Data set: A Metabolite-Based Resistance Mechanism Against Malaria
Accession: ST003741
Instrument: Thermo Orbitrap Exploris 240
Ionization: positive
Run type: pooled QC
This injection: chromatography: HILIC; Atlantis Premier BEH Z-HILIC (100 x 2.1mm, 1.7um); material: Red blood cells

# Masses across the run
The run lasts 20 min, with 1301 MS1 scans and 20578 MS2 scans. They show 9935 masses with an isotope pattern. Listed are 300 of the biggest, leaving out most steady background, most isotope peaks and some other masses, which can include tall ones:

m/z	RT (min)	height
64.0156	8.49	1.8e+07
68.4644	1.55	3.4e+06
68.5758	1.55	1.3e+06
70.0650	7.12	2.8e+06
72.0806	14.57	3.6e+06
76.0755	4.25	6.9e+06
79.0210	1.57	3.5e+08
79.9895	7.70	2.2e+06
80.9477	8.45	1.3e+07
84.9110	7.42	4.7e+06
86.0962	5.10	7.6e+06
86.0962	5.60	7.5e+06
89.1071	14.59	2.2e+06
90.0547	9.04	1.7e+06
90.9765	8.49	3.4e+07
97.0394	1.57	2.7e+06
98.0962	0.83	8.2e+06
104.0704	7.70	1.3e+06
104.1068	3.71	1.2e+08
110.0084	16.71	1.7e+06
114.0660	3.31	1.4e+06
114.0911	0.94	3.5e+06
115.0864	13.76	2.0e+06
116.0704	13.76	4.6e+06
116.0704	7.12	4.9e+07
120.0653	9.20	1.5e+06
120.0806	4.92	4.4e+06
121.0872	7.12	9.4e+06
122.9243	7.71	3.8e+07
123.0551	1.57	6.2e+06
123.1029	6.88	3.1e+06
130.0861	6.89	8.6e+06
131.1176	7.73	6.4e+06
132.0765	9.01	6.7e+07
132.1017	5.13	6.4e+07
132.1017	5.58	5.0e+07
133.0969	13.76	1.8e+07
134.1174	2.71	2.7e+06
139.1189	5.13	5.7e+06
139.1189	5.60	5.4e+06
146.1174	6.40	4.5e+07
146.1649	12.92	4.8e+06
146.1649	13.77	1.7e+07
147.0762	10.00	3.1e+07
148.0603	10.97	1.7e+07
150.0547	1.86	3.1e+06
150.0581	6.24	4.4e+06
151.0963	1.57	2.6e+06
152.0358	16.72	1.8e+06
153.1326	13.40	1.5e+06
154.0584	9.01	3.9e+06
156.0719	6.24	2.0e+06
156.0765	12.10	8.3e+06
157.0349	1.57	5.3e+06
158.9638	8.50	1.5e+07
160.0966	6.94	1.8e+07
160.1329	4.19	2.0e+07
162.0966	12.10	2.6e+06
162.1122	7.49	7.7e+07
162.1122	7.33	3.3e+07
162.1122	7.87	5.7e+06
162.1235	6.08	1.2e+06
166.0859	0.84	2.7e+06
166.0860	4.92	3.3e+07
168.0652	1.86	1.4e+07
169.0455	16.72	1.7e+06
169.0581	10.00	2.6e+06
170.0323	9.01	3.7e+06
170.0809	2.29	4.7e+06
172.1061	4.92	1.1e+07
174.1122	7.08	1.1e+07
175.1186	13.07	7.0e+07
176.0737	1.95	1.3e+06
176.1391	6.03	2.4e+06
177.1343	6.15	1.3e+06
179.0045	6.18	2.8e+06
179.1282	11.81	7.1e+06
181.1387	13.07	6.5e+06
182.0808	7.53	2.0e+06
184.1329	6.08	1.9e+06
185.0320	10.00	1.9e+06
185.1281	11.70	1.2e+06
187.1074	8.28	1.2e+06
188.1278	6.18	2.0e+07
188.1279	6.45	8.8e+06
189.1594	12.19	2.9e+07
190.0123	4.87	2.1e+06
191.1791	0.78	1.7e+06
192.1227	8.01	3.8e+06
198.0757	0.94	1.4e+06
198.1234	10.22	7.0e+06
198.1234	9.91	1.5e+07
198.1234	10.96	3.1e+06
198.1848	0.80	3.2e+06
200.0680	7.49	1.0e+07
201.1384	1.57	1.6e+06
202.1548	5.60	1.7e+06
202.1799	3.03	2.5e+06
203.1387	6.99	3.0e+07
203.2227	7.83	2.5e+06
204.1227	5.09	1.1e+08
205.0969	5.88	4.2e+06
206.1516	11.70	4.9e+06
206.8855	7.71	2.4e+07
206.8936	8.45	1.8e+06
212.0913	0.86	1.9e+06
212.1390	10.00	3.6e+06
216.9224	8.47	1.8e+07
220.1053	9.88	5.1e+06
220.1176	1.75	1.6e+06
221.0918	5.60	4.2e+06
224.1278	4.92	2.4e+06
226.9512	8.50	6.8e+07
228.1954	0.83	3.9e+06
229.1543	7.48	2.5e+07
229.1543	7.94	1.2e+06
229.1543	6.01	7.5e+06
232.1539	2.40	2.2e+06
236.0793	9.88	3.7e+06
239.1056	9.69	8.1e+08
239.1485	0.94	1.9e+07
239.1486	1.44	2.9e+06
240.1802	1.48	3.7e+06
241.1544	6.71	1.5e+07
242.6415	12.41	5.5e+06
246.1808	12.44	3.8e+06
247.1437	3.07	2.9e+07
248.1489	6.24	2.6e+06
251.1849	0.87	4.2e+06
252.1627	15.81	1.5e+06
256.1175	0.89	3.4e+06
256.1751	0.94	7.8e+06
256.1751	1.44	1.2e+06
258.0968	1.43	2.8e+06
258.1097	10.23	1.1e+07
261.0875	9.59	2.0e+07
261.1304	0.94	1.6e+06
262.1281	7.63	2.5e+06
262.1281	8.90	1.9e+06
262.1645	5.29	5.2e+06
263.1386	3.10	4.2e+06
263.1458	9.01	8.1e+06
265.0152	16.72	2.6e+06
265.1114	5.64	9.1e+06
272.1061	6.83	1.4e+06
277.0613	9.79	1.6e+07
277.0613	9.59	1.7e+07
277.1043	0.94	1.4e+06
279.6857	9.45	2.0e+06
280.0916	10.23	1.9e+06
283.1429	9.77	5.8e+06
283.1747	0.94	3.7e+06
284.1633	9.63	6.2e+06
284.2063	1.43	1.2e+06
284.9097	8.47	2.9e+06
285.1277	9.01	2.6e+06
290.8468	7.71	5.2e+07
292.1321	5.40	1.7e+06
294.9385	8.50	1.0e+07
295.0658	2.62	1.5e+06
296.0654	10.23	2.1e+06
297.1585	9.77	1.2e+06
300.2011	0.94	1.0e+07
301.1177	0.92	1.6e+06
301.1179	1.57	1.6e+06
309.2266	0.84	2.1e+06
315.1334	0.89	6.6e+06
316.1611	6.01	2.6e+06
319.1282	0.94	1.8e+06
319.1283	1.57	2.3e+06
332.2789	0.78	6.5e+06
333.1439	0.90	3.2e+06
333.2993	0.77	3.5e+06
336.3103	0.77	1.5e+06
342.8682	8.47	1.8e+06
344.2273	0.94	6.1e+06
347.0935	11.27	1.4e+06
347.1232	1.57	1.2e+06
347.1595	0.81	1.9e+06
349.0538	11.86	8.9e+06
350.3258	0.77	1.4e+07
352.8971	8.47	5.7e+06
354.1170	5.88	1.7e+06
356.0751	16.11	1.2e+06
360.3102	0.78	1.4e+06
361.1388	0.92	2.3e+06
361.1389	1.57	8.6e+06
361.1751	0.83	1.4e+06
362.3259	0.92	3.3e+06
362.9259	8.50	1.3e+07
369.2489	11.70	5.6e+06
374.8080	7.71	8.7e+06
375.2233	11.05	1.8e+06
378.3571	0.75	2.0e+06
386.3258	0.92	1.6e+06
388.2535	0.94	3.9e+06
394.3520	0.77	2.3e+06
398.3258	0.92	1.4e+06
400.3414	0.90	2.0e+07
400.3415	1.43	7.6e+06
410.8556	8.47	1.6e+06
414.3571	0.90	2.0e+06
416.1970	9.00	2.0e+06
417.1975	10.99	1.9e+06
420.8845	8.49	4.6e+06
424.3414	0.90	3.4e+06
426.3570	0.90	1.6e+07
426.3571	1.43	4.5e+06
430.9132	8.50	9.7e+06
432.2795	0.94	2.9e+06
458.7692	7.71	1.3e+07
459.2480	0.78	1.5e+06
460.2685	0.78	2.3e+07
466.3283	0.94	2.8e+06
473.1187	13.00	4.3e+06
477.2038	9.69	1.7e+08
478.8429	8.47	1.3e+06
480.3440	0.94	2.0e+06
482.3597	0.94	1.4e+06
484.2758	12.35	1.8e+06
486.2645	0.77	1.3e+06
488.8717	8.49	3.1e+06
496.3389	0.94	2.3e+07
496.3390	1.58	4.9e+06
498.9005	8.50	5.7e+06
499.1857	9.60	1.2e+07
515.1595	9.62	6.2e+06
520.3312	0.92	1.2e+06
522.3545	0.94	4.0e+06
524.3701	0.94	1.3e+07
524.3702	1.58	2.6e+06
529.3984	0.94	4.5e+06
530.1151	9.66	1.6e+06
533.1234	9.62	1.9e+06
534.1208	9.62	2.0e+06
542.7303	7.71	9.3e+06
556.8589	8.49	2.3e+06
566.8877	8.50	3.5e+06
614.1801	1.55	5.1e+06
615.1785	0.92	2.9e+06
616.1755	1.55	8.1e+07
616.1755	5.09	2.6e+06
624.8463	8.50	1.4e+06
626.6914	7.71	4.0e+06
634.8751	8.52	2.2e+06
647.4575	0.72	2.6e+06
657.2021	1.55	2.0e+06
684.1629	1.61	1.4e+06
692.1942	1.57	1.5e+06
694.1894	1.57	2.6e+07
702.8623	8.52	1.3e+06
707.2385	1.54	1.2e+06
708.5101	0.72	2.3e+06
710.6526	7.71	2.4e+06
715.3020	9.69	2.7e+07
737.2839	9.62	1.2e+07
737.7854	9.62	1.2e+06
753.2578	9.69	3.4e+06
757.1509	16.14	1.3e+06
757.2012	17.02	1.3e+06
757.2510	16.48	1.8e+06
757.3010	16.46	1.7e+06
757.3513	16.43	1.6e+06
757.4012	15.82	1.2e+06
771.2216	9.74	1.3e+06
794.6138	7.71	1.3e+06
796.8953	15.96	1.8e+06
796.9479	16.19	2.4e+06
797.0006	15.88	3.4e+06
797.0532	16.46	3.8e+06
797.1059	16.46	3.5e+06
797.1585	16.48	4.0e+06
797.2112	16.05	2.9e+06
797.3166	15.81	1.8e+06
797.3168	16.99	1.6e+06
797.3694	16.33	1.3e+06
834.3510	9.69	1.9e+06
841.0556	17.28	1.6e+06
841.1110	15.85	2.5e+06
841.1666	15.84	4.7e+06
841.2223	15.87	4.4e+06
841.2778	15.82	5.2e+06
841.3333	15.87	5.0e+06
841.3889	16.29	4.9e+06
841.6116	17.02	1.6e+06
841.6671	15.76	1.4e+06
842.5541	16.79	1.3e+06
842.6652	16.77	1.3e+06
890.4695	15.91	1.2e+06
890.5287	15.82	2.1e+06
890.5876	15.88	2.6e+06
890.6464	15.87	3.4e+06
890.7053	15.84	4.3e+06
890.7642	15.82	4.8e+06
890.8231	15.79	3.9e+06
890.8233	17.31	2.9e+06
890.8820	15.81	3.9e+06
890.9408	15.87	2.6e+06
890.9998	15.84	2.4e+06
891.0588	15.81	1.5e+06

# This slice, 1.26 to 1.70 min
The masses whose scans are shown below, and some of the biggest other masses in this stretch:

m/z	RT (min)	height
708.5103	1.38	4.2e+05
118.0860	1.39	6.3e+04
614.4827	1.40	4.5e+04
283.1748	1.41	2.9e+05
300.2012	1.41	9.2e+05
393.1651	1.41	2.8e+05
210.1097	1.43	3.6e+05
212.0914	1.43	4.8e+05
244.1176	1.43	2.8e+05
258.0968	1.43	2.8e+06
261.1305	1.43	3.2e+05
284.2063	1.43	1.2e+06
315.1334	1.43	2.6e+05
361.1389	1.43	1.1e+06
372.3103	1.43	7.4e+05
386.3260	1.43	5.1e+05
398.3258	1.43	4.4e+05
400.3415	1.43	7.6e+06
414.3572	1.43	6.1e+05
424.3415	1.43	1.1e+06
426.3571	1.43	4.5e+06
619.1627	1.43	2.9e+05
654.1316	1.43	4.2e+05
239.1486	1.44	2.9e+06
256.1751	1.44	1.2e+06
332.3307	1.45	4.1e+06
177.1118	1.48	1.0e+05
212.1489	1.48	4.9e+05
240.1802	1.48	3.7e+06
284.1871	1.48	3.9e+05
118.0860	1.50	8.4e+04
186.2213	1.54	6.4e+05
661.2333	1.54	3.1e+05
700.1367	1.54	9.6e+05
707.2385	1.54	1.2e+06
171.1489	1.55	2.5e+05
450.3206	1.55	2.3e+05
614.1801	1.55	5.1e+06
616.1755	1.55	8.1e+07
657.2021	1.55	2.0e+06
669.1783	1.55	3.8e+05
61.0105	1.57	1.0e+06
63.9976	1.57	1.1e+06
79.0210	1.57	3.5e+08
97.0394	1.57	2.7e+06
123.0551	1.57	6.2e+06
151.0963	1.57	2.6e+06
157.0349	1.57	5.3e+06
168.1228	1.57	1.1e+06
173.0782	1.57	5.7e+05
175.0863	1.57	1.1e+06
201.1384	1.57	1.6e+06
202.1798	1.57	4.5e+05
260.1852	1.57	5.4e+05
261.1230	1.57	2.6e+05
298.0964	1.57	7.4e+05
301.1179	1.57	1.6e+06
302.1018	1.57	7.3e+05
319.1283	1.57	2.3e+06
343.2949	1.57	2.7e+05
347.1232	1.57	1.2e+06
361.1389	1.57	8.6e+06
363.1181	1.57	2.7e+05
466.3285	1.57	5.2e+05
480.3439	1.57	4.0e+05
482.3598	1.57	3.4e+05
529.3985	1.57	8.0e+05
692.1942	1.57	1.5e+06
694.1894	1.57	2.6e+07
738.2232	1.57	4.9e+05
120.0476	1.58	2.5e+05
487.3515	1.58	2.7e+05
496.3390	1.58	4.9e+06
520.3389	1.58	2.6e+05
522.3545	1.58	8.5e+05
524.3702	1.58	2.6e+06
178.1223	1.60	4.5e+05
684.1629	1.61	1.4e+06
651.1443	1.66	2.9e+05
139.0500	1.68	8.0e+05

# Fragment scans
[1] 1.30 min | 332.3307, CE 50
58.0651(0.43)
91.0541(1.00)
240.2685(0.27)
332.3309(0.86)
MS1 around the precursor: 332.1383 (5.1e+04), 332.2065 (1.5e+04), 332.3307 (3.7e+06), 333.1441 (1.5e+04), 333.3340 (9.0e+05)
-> Ion formula C23H42N+; adduct and structure open. Likely class: Benzene and substituted derivatives.
Fragment ions: 332.3309 = precursor | 240.2685 = C16H34N+ (loss of C7H8) | 91.0541 = C7H7+ | 58.0651 = C3H8N+

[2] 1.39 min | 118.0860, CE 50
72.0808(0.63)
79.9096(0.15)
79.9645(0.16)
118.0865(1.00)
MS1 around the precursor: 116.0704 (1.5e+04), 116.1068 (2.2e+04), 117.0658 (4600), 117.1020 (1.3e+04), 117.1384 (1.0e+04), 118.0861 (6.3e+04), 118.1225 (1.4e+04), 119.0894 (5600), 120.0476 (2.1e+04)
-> Ion formula C5H12NO2+; adduct and structure open. Likely class: Carboxylic acids and derivatives.
Fragment ions: 118.0865 = precursor | 72.0808 = C4H10N+ (loss of CH2O2)

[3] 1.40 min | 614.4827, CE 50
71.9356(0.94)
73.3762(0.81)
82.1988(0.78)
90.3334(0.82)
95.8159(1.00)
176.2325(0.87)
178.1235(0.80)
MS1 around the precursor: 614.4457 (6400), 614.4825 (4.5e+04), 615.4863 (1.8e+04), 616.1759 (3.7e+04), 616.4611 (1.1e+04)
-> Tentative composition C31H68NO10+. A better scan would help confirm this. Some main peaks are unassigned, so the spectrum may be mixed.

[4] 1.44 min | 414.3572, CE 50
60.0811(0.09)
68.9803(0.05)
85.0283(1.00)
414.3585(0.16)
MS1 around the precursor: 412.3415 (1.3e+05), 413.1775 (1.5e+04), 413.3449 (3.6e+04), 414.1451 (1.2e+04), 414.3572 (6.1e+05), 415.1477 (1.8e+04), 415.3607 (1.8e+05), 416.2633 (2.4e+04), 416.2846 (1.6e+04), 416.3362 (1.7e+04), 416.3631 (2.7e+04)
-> Ion formula C24H48NO4+; adduct and structure open. Likely class: Fatty Acyls.
Fragment ions: 414.3585 = precursor | 85.0283 = C4H5O2+ | 60.0811 = C3H10N+

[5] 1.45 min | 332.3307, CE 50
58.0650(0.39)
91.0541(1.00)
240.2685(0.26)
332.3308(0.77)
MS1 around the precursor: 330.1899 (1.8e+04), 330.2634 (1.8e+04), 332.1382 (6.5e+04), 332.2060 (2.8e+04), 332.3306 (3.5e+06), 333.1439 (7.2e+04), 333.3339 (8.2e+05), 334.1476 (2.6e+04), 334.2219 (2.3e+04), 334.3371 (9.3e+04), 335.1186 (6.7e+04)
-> Benzyl-dimethyl-tetradecylammonium, CCCCCCCCCCCCCC[N+](C)(C)Cc1ccccc1 or a close isomer (C23H42N, [M]+). Likely class: Benzene and substituted derivatives.
Fragment ions: 332.3308 = precursor | 240.2685 = C16H34N+ (loss of C7H8) | 91.0541 = C7H7+ | 58.0650 = C3H8N+

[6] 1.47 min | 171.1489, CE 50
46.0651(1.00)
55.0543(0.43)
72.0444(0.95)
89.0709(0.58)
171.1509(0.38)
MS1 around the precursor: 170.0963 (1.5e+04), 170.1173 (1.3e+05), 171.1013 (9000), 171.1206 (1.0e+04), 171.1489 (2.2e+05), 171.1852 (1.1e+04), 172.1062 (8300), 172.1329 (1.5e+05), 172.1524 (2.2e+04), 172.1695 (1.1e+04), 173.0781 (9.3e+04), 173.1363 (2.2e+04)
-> C9H19N2O+; most likely C9H18N2O as [M+H]+. No structure assigned. Likely class: Organic carbonic acids and derivatives.
Fragment ions: 171.1509 = precursor | 89.0709 = C3H9N2O+ (loss of C6H10) | 72.0444 = C3H6NO+ (loss of C6H13N) | 55.0543 = C4H7+ | 46.0651 = C2H8N+
Ranked candidates for C9H18N2O [M+H]+: 3-Cyclohexyl-1,1-dimethylurea, CN(C)C(=O)NC1CCCCC1 (10%) | other (90%)

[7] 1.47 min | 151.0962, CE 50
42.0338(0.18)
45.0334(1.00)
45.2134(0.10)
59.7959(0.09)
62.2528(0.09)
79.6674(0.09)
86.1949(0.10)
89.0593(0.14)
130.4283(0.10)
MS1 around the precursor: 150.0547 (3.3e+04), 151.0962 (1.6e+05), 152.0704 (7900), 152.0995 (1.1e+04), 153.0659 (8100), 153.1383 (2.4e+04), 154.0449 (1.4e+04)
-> Tentatively Triethylene glycol, OCCOCCOCCO (C6H14O4, [M+H]+). Likely class: Organooxygen compounds.
Fragment ions: 89.0593 = C4H9O2+ (loss of C2H6O2) | 45.0334 = C2H5O+
Ranked candidates for C6H14O4 [M+H]+: Triethylene glycol, OCCOCCOCCO (55%) | other (45%)

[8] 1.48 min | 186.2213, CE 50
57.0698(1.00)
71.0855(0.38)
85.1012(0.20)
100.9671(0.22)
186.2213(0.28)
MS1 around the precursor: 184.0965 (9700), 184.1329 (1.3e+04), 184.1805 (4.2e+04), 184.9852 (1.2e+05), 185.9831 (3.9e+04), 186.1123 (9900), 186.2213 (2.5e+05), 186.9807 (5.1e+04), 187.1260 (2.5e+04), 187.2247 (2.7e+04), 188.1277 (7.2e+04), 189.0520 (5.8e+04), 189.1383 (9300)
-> Ion formula C12H28N+; adduct and structure open. Likely class: Organonitrogen compounds.
Fragment ions: 186.2213 = precursor | 85.1012 = C6H13+ | 71.0855 = C5H11+ | 57.0698 = C4H9+

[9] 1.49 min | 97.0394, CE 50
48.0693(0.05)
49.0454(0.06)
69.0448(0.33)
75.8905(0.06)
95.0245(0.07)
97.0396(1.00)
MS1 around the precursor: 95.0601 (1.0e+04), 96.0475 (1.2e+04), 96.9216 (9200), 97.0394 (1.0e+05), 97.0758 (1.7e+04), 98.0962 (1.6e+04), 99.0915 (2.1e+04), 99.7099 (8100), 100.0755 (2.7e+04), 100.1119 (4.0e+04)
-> C4H5N2O+; most likely C4H4N2O as [M+H]+. No structure assigned.
Fragment ions: 97.0396 = precursor | 69.0448 = C3H5N2+ (loss of CO)
Ranked candidates for C4H4N2O [M+H]+: Pyrimidone, Oc1ncccn1 (29%) | other (71%)

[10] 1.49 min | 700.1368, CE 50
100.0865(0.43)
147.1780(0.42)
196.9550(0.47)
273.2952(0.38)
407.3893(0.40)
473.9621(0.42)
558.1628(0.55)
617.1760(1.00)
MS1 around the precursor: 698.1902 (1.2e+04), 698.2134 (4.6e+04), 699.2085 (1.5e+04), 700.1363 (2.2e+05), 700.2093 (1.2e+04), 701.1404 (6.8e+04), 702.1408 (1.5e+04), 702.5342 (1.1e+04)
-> Best formula C27H30FN5O12S2 as [M+H]+; not identified further.
Fragment ions: 617.1760 = C27H28FN5O11+• | 196.9550 = C4H2FO6S+ | 100.0865 = C4H10N3+

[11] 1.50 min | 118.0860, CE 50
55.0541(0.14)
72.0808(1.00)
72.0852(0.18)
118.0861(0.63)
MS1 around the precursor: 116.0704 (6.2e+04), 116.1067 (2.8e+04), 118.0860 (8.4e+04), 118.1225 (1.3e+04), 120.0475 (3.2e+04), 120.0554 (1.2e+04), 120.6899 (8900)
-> Ion formula C5H12NO2+; adduct and structure open. Likely class: Carboxylic acids and derivatives.
Fragment ions: 118.0861 = precursor | 72.0808 = C4H10N+ (loss of CH2O2) | 55.0541 = C4H7+ (loss of CH5NO2)

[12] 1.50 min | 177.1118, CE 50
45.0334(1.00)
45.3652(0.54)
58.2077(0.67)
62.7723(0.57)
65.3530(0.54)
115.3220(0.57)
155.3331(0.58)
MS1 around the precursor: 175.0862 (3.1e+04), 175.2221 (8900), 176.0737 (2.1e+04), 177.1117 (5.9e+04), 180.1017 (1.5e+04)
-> Ion formula C8H17O4+; adduct and structure open. A better scan would help confirm this. Some main peaks are unassigned, so the spectrum may be mixed.

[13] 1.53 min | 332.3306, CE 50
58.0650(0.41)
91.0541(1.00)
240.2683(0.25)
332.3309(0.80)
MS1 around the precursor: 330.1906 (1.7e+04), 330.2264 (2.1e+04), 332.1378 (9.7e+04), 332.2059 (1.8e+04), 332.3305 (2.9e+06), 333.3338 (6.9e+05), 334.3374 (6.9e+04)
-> Benzyl-dimethyl-tetradecylammonium, CCCCCCCCCCCCCC[N+](C)(C)Cc1ccccc1 or a close isomer (C23H42N, [M]+).
Fragment ions: 332.3309 = precursor | 240.2683 = C16H34N+ (loss of C7H8) | 91.0541 = C7H7+ | 58.0650 = C3H8N+

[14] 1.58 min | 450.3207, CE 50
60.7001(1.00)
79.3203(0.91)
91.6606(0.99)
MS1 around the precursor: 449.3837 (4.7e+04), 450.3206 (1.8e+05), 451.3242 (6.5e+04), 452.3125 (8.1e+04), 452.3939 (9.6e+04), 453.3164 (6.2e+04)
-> Tentative composition C26H44NO5+. A better scan would help confirm this. Some main peaks are unassigned, so the spectrum may be mixed.

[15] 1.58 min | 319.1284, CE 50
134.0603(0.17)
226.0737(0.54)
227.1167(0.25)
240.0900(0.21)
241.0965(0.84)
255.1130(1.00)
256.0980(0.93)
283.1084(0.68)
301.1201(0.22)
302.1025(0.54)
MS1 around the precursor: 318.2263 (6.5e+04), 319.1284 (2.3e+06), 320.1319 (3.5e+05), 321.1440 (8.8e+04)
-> C16H19N2O5+; most likely C16H18N2O5 as [M+H]+. No structure assigned.
Fragment ions: 302.1025 = C16H16NO5+ (loss of NH3) | 283.1084 = C16H15N2O3+ (loss of 2 H2O) | 255.1130 = C15H15N2O2+ (loss of CH2O2 + H2O) | 241.0965 = C14H13N2O2+ (loss of C2H6O3) | 240.0900 = C14H12N2O2+• | 226.0737 = C13H10N2O2+• | 134.0603 = C8H8NO+
Ranked candidates for C16H18N2O5 [M+H]+: C=CC1=C(C)C(=O)NC1=CC1(O)NC(=O)C(CCC(=O)O)=C1C (16%) | C=CC1=C(C)C(=O)NC1(O)C=C1NC(=O)C(CCC(=O)O)=C1C (15%) | C=CC1=C(C)C(O)(C=C2NC(=O)C(CCC(=O)O)=C2C)NC1=O (12%) | C=CC1=C(C)C(=CC2(O)NC(=O)C(CCC(=O)O)=C2C)NC1=O (12%) | other (45%)

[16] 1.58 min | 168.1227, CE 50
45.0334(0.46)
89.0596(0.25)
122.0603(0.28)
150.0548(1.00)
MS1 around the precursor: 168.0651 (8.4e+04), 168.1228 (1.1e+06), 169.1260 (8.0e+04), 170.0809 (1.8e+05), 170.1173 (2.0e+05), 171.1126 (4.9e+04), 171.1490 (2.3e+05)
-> Appears at about the same time as scan 7, and together they fit one molecule, C6H14O4, as [M+H]+ there and [M+NH4]+ here. The ion is then C6H18NO4+.

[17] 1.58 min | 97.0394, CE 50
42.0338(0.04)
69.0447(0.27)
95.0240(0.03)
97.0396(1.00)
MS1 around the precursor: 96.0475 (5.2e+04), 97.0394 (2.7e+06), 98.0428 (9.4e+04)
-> C4H5N2O+; most likely C4H4N2O as [M+H]+. No structure assigned.
Fragment ions: 97.0396 = precursor | 69.0447 = C3H5N2+ (loss of CO) | 42.0338 = C2H4N+ (loss of C2HNO)
Ranked candidates for C4H4N2O [M+H]+: 1H-imidazole-5-carbaldehyde, O=Cc1cnc[nH]1 (49%) | other (51%)

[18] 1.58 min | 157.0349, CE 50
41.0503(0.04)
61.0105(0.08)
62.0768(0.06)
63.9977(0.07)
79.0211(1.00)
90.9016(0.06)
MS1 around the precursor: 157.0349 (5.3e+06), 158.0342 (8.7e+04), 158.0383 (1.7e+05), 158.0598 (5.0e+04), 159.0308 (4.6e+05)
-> Ion formula C4H13O2S2+; adduct and structure open.
Fragment ions: 79.0211 = C2H7OS+ (loss of C2H6OS) | 61.0105 = C2H5S+

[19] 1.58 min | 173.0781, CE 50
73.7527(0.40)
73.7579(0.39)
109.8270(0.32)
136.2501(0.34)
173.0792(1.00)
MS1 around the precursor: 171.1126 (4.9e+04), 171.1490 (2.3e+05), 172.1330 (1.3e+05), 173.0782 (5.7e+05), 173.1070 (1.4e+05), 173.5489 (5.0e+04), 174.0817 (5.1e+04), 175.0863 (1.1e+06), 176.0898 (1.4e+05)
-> Appears at about the same time as scan 7, and together they fit one molecule, C6H14O4, as [M+H]+ there and [M+Na]+ here. The ion is then C6H14NaO4+.

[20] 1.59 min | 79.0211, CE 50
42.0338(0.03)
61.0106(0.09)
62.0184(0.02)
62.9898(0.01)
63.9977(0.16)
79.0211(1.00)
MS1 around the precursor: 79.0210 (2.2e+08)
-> [M+H]+ of C2H6OS; probably Dimethyl sulfoxide, C[S+](C)[O-] or a near isomer.
Fragment ions: 79.0211 = precursor | 61.0106 = C2H5S+ (loss of H2O)
Ranked candidates for C2H6OS [M+H]+: Dimethyl sulfoxide, C[S+](C)[O-] (45%) | other (55%)

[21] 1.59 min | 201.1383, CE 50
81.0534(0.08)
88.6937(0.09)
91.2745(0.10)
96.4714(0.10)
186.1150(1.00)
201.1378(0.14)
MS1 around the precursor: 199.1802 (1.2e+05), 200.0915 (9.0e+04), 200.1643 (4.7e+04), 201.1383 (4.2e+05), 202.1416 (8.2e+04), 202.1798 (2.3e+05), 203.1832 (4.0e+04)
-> C13H17N2+; most likely C13H16N2 as [M+H]+. No structure assigned. A better scan would help confirm this.
Fragment ions: 201.1378 = precursor | 186.1150 = C12H14N2+•
Ranked candidates for C13H18N2O [M+H-H2O]+: 5-MeO-DMT, COc1ccc2[nH]cc(CCN(C)C)c2c1 (13%) | other (87%)

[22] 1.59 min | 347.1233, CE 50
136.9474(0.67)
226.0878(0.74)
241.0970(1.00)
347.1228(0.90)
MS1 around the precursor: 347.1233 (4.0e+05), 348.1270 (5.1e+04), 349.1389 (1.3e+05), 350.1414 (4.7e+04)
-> Ion formula C17H19N2O6+; adduct and structure open. A better scan would help confirm this.

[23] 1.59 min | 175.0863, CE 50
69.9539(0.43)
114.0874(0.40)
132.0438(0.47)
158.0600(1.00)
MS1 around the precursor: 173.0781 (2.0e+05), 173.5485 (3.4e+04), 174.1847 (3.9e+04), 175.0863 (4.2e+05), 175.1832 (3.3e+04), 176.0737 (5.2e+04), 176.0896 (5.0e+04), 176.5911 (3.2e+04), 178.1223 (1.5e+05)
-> C10H11N2O+; most likely C10H10N2O as [M+H]+. No structure assigned.
Fragment ions: 158.0600 = C10H8NO+ (loss of NH3) | 132.0438 = C8H6NO+ (loss of C2H5N)
Ranked candidates for C10H10N2O [M+H]+: (5-(pyridin-3-yl)furan-2-yl)methanamine, NCc1ccc(-c2cccnc2)o1 (7%) | 2-amino-2-methyl-3H-1-benzofuran-7-carbonitrile, CC1(N)Cc2cccc(C#N)c2O1 (4%) | 2-ethylidene-1H-quinazolin-4-one, CC=C1NC(=O)c2ccccc2N1 (4%) | other (85%)

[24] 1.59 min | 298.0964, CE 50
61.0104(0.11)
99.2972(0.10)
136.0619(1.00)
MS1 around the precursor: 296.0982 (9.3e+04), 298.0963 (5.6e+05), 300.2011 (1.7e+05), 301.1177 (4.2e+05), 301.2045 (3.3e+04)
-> Ion formula C11H16N5O3S+; adduct and structure open.
Fragment ions: 136.0619 = C5H6N5+ | 61.0104 = C2H5S+

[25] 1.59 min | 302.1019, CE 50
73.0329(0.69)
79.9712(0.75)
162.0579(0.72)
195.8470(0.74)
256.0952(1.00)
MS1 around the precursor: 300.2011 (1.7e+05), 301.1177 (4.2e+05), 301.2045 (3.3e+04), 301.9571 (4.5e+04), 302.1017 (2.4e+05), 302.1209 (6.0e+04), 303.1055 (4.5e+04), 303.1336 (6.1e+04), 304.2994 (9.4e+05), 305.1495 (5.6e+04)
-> Elutes with scan 15, and the two masses fit one molecule, C16H18N2O5, as [M+H]+ there and [M+H-NH3]+ here. The ion is then C16H16NO5+.

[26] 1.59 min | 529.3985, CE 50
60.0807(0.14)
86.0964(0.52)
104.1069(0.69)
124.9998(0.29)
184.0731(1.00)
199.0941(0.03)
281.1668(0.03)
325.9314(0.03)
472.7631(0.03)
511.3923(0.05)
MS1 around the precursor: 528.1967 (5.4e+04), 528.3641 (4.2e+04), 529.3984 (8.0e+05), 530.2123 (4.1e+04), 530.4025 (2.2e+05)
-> Fragments with one fitting formula: 104.1069 C5H14NO+, 86.0964 C5H12N+, 60.0807 C3H10N+. Possible markers: 104.1069 (choline).

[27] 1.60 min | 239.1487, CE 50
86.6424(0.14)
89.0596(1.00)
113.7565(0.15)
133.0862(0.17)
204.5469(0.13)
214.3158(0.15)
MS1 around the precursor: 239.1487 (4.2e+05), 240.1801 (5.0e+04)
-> C10H23O6+; most likely C10H22O6 as [M+H]+. No structure assigned. A better scan would help confirm this.
Fragment ions: 133.0862 = C6H13O3+ | 89.0596 = C4H9O2+
Ranked candidates for C10H22O6 [M+H]+: pentaethylene glycol, OCCOCCOCCOCCOCCO (43%) | COCC(O)COCCOCCOCCO (3%) | other (54%)

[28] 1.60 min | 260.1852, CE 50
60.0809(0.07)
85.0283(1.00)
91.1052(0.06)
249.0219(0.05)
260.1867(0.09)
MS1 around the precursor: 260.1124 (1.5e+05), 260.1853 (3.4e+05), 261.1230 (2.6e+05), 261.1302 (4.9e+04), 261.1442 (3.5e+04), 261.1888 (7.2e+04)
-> Ion formula C13H26NO4+; adduct and structure open. Likely class: Fatty Acyls.
Fragment ions: 260.1867 = precursor | 85.0283 = C4H5O2+ | 60.0809 = C3H10N+

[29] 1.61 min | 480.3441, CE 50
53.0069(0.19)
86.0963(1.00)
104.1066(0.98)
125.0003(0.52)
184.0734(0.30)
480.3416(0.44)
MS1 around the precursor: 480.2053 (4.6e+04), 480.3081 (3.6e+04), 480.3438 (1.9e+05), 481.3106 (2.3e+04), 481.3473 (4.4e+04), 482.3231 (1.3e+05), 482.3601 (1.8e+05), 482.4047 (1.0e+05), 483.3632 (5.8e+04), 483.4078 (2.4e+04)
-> C24H51NO6P+; most likely C24H50NO6P as [M+H]+. No structure assigned.
Fragment ions: 480.3416 = precursor | 184.0734 = C5H15NO4P+ | 125.0003 = C2H6O4P+ | 104.1066 = C5H14NO+ | 86.0963 = C5H12N+

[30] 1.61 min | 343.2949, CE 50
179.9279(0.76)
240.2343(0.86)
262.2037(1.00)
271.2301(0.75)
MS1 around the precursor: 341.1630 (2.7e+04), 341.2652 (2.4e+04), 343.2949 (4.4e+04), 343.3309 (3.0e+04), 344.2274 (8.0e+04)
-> Tentative composition C19H39N2O3+.

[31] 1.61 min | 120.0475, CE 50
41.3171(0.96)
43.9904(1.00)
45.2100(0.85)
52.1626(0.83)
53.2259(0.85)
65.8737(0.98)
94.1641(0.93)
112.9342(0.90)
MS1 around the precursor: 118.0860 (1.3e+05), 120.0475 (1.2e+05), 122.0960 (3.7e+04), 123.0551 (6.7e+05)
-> Ion formula C4H10NOS+; adduct and structure open. This ion alone may not settle the call. Some main peaks are unassigned, so the spectrum may be mixed.

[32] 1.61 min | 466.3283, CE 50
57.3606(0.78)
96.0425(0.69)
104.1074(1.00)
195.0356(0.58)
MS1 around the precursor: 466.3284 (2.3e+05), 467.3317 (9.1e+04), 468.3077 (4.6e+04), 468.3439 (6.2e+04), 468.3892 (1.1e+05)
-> Tentative composition C23H49NO6P+. A better scan would help confirm this.

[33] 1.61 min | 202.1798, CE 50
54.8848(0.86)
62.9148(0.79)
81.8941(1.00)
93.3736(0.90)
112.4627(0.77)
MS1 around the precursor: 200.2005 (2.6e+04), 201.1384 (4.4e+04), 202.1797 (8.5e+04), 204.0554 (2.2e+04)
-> Ion formula C11H24NO2+; adduct and structure open. A better scan would help confirm this. Some main peaks are unassigned, so the spectrum may be mixed.

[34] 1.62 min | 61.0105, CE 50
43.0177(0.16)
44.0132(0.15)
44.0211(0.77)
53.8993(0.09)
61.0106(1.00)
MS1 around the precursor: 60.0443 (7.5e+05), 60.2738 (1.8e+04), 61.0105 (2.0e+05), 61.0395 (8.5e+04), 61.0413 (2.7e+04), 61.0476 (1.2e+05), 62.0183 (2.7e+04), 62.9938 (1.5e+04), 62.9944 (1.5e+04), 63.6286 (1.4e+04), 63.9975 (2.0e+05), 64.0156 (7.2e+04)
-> Elutes with scan 20, which has this ion among its fragments, so it may be a piece broken off in the ion source. Going by this scan only: Ion formula C2H5S+; adduct and structure open. This ion alone may not settle the call. The spectrum may be mixed.

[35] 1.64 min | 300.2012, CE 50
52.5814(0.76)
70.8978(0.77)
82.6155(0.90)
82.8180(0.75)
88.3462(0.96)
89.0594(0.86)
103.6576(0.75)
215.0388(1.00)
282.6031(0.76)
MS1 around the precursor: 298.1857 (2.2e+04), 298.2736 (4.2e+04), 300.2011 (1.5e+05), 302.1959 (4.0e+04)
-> Ion formula C12H30NO7+; adduct and structure open. A better scan would help confirm this. Some main peaks are unassigned, so the spectrum may be mixed.

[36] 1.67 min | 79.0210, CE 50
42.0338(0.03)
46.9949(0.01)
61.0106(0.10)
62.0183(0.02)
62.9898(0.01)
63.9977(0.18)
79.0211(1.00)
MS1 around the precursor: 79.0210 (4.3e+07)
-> [M+H]+ of C2H6OS, probably Dimethyl sulfoxide, C[S+](C)[O-].
Fragment ions: 79.0211 = precursor | 61.0106 = C2H5S+ (loss of H2O)
Ranked candidates for C2H6OS [M+H]+: Dimethyl sulfoxide, C[S+](C)[O-] (77%) | other (23%)

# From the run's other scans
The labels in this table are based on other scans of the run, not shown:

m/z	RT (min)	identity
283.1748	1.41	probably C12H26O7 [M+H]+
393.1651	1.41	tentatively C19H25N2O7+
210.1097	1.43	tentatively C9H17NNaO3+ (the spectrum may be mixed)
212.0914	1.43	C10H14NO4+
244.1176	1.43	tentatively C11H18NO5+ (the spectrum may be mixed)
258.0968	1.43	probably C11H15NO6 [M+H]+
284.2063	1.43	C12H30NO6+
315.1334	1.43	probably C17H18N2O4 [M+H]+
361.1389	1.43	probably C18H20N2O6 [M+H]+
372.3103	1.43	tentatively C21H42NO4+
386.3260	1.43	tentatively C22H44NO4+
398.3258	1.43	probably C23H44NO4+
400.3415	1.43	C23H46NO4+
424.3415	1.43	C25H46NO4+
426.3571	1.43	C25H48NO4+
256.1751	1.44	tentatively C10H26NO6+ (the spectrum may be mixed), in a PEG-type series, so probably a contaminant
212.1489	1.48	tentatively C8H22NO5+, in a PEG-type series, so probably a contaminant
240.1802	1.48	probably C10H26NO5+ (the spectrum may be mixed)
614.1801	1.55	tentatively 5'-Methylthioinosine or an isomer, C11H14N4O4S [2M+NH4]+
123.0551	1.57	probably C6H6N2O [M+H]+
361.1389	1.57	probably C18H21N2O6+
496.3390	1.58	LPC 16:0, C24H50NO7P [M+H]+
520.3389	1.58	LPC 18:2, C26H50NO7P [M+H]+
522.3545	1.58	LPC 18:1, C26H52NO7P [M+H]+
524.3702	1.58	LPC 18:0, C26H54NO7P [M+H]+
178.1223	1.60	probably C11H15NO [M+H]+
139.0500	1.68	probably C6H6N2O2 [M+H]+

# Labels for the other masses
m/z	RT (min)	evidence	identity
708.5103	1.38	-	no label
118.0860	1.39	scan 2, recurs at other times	C5H12NO2+ (perhaps background, or a peak's tail)
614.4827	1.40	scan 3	tentatively C31H68NO10+ (the spectrum may be mixed)
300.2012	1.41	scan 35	probably C12H30NO7+ (the spectrum may be mixed), in a PEG-type series, so probably a contaminant
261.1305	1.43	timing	probably [M+Na]+ of the molecule that gives 239.1486 (C10H22O6)
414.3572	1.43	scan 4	C24H48NO4+
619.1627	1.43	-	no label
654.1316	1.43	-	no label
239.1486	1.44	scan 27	probably C10H22O6 [M+H]+
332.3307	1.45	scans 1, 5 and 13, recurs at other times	Benzyl-dimethyl-tetradecylammonium or an isomer, C23H42N [M]+, usually a lab contaminant (perhaps background, or a peak's tail)
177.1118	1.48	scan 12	probably C8H17O4+ (the spectrum may be mixed)
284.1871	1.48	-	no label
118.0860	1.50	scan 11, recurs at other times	C5H12NO2+ (perhaps background, or a peak's tail)
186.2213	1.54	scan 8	C12H28N+
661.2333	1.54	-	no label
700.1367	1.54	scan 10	probably C27H30FN5O12S2 [M+H]+
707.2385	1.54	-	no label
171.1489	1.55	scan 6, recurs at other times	probably C9H18N2O [M+H]+ (perhaps background, or a peak's tail)
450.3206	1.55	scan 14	tentatively C26H44NO5+ (the spectrum may be mixed)
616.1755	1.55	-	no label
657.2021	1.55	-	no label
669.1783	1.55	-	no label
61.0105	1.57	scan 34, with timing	C2H5S+, probably an in-source fragment of the molecule that gives 79.0210 (likely Dimethyl sulfoxide or an isomer), usually a lab contaminant
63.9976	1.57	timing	probably an in-source fragment of the molecule that gives 79.0210 (likely Dimethyl sulfoxide or an isomer), usually a lab contaminant
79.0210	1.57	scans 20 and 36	likely Dimethyl sulfoxide or an isomer, C2H6OS [M+H]+, usually a lab contaminant
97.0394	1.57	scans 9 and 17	probably C4H4N2O [M+H]+
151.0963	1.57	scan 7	tentatively Triethylene glycol, C6H14O4 [M+H]+, usually a lab contaminant
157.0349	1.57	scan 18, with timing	probably [2M+H]+ of the molecule that gives 79.0210 (likely Dimethyl sulfoxide or an isomer), usually a lab contaminant
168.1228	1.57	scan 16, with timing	probably [M+NH4]+ of the molecule that gives 151.0963 (tentatively Triethylene glycol), usually a lab contaminant
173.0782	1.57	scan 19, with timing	probably [M+Na]+ of the molecule that gives 151.0963 (tentatively Triethylene glycol), usually a lab contaminant
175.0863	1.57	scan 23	probably C10H10N2O [M+H]+
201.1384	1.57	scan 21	probably C13H16N2 [M+H]+
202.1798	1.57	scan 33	probably C11H24NO2+ (the spectrum may be mixed)
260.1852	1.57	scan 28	C13H26NO4+
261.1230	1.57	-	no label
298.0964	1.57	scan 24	C11H16N5O3S+
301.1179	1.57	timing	probably [M+H-H2O]+ of the molecule that gives 319.1283 (C16H18N2O5)
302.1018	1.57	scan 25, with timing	probably [M+H-NH3]+ of the molecule that gives 319.1283 (C16H18N2O5)
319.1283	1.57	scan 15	probably C16H18N2O5 [M+H]+
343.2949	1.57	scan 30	tentatively C19H39N2O3+
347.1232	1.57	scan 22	probably C17H19N2O6+
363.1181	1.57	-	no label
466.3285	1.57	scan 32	tentatively C23H49NO6P+
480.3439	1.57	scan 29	probably C24H50NO6P [M+H]+
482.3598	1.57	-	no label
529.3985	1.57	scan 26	no label
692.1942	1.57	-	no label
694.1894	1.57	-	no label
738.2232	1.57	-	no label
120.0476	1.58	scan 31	probably C4H10NOS+ (the spectrum may be mixed)
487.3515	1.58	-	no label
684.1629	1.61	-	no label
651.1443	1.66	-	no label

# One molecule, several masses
- At 1.44 min, 2 masses probably come from one molecule, C10H22O6: 239.1486 [M+H]+ and 261.1305 [M+Na]+.
- At 1.57 min, 4 masses probably come from one molecule, likely Dimethyl sulfoxide or an isomer (C2H6OS), usually a lab contaminant: 79.0210 [M+H]+, 157.0349 [2M+H]+, 61.0105 fragment and 63.9976 fragment.
- At 1.57 min, 3 masses probably come from one molecule, tentatively Triethylene glycol (C6H14O4), usually a lab contaminant: 151.0963 [M+H]+, 173.0782 [M+Na]+ and 168.1228 [M+NH4]+.
- At 1.57 min, 3 masses probably come from one molecule, C16H18N2O5: 319.1283 [M+H]+, 301.1179 [M+H-H2O]+ and 302.1018 [M+H-NH3]+.